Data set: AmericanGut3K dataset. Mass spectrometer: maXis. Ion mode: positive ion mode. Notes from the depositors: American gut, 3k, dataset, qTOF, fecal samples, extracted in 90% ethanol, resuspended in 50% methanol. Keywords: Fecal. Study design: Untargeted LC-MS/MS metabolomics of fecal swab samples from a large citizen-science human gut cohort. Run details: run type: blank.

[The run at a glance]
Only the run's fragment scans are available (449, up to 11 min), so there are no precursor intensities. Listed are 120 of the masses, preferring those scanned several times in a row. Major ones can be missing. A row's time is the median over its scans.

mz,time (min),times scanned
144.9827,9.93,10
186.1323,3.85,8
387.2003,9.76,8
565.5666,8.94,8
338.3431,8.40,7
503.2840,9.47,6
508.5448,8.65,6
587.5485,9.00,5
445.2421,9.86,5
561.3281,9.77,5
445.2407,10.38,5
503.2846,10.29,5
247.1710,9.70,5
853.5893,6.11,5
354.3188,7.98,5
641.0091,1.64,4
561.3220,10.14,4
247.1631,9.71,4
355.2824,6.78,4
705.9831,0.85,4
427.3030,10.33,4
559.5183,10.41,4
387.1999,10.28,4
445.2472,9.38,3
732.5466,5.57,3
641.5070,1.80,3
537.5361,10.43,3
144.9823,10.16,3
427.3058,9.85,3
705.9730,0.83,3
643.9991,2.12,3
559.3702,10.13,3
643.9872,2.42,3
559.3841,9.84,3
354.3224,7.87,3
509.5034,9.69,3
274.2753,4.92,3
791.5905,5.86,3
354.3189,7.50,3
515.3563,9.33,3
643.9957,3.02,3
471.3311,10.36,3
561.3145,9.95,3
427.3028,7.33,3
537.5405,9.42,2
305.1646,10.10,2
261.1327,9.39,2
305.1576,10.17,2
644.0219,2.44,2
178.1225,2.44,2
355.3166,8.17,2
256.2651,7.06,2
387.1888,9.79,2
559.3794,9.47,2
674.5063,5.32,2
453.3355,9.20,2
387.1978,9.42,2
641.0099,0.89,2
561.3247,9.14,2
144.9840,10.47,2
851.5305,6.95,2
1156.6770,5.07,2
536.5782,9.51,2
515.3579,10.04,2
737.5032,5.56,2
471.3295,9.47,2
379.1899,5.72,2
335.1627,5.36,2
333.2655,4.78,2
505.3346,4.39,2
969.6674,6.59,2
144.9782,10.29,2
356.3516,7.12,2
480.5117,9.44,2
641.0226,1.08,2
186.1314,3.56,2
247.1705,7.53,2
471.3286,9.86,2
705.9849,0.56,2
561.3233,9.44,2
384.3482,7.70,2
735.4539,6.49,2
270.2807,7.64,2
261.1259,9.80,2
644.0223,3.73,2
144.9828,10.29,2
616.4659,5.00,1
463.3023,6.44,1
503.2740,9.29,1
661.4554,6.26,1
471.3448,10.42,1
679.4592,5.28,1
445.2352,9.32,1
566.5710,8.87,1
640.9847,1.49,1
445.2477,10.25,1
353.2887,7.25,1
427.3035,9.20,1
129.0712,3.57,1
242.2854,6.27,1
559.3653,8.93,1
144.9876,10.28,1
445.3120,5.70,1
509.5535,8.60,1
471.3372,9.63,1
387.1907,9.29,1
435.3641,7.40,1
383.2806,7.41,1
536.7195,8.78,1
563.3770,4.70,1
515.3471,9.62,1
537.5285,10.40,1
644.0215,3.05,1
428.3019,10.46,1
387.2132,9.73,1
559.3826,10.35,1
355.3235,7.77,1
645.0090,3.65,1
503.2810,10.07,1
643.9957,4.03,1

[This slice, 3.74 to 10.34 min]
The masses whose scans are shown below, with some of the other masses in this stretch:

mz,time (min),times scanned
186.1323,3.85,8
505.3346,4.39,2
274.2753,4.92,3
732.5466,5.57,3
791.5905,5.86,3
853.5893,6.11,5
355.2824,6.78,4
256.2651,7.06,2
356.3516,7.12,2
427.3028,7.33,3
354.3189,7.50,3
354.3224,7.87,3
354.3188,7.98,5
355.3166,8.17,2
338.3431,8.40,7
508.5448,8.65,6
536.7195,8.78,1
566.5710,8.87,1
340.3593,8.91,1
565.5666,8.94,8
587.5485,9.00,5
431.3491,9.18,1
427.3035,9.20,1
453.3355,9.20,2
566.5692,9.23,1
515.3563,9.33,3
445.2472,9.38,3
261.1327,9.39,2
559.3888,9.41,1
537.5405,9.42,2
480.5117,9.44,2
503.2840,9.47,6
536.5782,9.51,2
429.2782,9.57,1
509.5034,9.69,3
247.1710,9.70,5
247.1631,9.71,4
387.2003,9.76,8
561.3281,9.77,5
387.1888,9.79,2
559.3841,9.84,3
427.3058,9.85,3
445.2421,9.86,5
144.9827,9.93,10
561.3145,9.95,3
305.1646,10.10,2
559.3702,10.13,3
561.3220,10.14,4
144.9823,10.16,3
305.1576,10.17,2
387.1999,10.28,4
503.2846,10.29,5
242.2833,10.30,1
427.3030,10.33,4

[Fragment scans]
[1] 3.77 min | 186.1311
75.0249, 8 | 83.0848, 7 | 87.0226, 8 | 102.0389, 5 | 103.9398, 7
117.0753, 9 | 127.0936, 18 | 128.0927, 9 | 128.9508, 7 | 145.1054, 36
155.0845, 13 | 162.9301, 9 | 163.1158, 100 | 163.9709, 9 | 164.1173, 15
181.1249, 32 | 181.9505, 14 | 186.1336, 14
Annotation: By mass alone: 83.0848 C6H11+.

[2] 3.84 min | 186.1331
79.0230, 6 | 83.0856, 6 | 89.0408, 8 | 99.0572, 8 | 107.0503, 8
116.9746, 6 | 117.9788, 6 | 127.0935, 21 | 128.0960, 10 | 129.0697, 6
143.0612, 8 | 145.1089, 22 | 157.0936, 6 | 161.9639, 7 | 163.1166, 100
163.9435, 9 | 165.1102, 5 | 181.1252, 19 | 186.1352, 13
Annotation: By mass alone: 83.0856 C6H11+.

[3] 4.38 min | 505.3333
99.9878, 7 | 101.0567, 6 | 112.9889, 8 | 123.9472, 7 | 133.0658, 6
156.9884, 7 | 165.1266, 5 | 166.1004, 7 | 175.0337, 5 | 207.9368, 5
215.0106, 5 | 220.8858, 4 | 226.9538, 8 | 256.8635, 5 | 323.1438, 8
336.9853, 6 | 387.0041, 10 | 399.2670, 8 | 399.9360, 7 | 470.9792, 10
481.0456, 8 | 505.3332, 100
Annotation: Tentative composition C26H49O9+. This scan alone may not settle the call.

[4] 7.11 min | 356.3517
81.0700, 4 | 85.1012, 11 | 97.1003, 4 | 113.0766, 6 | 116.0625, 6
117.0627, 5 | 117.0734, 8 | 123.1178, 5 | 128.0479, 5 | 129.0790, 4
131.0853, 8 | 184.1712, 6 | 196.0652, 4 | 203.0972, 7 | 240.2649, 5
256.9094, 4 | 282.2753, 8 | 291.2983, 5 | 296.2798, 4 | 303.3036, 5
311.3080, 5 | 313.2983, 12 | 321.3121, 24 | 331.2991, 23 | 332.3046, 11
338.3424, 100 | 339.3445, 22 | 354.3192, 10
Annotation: Composition C22H46NO2+; not identified further.
Peaks:
338.3424 C22H44NO+ loss of H2O
303.3036 C22H39+ loss of 2 H2O + NH3
97.1003 C7H13+
85.1012 C6H13+
81.0700 C6H9+

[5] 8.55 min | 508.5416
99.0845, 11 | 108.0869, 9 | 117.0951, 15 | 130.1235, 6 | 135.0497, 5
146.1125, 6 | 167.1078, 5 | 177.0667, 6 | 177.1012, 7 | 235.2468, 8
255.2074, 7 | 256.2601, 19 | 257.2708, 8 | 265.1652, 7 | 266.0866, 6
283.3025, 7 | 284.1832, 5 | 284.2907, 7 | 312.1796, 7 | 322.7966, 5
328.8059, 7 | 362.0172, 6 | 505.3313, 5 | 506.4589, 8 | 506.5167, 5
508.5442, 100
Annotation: Tentative composition C34H70NO+. This scan alone may not settle the call.

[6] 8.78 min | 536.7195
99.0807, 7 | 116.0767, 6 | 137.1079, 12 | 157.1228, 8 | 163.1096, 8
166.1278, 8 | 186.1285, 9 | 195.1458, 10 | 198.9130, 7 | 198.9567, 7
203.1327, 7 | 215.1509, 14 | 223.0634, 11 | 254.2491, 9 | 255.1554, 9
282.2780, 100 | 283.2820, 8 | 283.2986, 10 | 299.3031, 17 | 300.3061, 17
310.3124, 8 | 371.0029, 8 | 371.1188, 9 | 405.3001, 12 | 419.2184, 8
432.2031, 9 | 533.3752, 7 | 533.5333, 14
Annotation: By mass alone: 157.1228 C9H17O2+, 137.1079 C8H13N2+, 99.0807 C6H11O+.

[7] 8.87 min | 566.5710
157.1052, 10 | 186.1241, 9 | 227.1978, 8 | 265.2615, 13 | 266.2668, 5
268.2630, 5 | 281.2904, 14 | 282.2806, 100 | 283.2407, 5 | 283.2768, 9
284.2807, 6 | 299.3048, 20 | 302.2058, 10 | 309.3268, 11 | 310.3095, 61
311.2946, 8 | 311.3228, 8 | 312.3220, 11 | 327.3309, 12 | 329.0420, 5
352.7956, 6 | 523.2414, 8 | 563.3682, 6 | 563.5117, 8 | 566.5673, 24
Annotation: Composition C36H73N2O2+; not identified further. The selected precursor is its M+1 isotope peak.

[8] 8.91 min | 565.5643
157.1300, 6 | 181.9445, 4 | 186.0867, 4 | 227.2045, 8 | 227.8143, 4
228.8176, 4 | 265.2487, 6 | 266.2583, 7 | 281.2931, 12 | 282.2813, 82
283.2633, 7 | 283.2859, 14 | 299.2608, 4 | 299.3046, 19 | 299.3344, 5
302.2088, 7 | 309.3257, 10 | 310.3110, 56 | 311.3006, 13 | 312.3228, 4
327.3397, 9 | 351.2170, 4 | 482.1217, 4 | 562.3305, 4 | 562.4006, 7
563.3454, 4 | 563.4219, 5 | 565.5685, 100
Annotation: Tentative composition C36H73N2O2+.

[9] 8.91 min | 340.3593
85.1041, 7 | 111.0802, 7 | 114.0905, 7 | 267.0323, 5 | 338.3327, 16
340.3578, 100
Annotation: Tentative composition C22H46NO+. This scan alone may not settle the call.

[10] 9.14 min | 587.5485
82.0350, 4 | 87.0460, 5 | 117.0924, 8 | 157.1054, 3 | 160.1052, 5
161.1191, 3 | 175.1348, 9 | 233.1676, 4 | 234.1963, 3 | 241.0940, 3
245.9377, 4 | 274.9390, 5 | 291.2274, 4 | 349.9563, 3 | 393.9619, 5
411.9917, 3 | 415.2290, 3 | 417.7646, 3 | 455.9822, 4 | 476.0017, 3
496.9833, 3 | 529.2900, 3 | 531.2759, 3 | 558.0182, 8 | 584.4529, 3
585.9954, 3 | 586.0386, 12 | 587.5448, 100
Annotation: Tentative composition C36H72N2NaO2+. This ion alone may not settle the call.

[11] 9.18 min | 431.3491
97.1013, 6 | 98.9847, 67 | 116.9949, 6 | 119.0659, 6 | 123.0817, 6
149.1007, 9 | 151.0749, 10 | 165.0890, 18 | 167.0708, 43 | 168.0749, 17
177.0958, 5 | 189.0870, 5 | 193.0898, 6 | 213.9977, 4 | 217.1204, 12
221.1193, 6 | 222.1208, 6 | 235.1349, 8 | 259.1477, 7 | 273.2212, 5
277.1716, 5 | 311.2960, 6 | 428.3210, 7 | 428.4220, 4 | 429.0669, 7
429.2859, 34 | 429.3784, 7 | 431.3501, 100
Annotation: Tentative composition C28H47O3+. This scan alone may not settle the call.

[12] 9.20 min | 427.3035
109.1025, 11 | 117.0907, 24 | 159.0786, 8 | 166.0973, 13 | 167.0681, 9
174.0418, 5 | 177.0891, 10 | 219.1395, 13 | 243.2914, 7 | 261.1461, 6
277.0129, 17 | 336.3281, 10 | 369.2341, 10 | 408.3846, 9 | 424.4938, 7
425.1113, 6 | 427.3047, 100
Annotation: Tentative composition C22H44NaO6+. This scan alone may not settle the call.

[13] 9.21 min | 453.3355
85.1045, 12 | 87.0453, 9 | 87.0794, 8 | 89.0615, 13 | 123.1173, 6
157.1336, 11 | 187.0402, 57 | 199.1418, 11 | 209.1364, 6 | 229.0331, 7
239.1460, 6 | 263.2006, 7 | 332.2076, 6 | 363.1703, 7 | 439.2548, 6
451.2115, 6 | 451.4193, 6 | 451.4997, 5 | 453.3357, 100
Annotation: Composition C30H45O3+; not identified further. This scan alone may not settle the call.

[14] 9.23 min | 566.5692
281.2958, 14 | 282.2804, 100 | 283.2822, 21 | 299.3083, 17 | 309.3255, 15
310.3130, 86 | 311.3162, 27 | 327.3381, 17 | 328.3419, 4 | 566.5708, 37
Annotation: Composition C36H73N2O2+; not identified further. The selected precursor is its M+1 isotope peak.

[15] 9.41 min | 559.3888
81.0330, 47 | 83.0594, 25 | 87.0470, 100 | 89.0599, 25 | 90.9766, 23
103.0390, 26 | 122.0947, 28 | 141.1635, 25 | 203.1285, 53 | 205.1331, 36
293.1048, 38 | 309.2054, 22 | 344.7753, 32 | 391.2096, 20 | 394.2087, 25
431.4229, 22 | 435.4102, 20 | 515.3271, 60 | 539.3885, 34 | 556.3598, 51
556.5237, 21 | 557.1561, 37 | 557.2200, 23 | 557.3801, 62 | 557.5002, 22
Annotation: By mass alone: 141.1635 C10H21+, 103.0390 C4H7O3+, 89.0599 C4H9O2+. Possible markers: 89.0599 (polyethylene glycol unit).

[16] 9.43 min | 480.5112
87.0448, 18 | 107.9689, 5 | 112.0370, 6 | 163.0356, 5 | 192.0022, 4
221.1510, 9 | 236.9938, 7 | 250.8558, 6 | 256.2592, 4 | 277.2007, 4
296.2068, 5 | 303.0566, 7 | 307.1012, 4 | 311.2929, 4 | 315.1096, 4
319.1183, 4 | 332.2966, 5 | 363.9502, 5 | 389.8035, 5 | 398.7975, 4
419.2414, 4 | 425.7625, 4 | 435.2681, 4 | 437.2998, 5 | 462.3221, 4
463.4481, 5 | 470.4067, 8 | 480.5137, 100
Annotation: Tentative composition C32H66NO+. This scan alone may not settle the call.

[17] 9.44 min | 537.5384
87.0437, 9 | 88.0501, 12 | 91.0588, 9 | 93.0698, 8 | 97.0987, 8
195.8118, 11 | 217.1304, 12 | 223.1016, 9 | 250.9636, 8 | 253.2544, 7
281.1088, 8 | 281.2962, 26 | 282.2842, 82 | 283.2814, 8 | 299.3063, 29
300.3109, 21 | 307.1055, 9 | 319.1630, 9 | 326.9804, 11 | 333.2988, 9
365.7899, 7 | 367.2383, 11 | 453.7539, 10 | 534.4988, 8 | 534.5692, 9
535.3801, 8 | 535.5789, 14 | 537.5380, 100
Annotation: Tentative composition C34H69N2O2+. This scan alone may not settle the call.

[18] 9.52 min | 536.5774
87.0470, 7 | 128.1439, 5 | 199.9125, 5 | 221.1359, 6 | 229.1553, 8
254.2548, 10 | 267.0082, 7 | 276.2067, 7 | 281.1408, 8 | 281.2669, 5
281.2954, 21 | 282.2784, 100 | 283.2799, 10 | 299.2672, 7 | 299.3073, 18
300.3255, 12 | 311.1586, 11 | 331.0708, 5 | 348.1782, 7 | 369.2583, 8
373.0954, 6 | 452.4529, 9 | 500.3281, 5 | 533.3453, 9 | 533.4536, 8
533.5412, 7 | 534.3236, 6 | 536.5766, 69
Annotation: Tentative composition C36H74NO+.
Peaks:
536.5766 C36H74NO+ (precursor)
300.3255 C19H42NO+
282.2784 C18H36NO+
128.1439 C8H18N+

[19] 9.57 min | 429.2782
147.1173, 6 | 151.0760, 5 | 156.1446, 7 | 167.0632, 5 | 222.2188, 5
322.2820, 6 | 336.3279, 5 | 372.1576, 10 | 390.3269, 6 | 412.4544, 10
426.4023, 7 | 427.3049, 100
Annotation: By mass alone: 151.0760 C9H11O2+, 147.1173 C11H15+.

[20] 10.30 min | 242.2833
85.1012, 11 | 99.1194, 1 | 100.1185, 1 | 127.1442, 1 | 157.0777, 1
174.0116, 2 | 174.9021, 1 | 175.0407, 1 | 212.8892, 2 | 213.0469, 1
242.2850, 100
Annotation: Composition C16H36N+; not identified further.
Peaks:
242.2850 C16H36N+ (precursor)
85.1012 C6H13+

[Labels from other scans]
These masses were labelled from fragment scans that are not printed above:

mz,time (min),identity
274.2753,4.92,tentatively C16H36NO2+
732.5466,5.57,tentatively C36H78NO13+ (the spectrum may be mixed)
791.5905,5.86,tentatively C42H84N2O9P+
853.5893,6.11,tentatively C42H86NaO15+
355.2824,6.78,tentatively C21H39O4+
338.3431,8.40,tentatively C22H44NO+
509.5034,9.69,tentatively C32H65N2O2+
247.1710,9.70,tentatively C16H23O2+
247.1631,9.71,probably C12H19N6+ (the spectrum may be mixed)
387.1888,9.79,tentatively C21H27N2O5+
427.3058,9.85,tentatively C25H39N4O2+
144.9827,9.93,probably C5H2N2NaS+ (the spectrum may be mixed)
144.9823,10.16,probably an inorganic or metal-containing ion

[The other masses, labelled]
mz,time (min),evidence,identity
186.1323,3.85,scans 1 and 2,unknown
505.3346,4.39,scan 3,tentatively C26H49O9+
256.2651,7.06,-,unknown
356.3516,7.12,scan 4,C22H46NO2+
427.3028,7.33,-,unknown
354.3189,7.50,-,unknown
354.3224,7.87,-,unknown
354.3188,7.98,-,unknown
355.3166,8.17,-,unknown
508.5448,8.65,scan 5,tentatively C34H70NO+
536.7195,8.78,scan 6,unknown
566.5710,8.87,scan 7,perhaps an isotope peak of C36H73N2O2+
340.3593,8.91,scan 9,tentatively C22H46NO+
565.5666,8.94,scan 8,tentatively C36H73N2O2+
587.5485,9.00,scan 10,tentatively C36H72N2NaO2+
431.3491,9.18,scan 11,tentatively C28H47O3+
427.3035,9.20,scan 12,tentatively C22H44NaO6+
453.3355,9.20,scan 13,probably C30H45O3+
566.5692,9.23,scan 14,perhaps an isotope peak of C36H73N2O2+
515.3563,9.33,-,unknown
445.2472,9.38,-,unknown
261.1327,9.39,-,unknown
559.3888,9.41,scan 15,unknown
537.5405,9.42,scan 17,tentatively C34H69N2O2+
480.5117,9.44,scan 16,tentatively C32H66NO+
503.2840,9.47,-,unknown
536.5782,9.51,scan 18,tentatively C36H74NO+
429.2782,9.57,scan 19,unknown
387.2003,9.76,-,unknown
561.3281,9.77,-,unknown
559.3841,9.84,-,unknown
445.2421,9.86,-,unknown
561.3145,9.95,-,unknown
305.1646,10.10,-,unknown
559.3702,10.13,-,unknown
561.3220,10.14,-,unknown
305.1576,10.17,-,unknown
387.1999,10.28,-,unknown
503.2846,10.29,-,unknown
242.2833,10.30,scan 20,C16H36N+
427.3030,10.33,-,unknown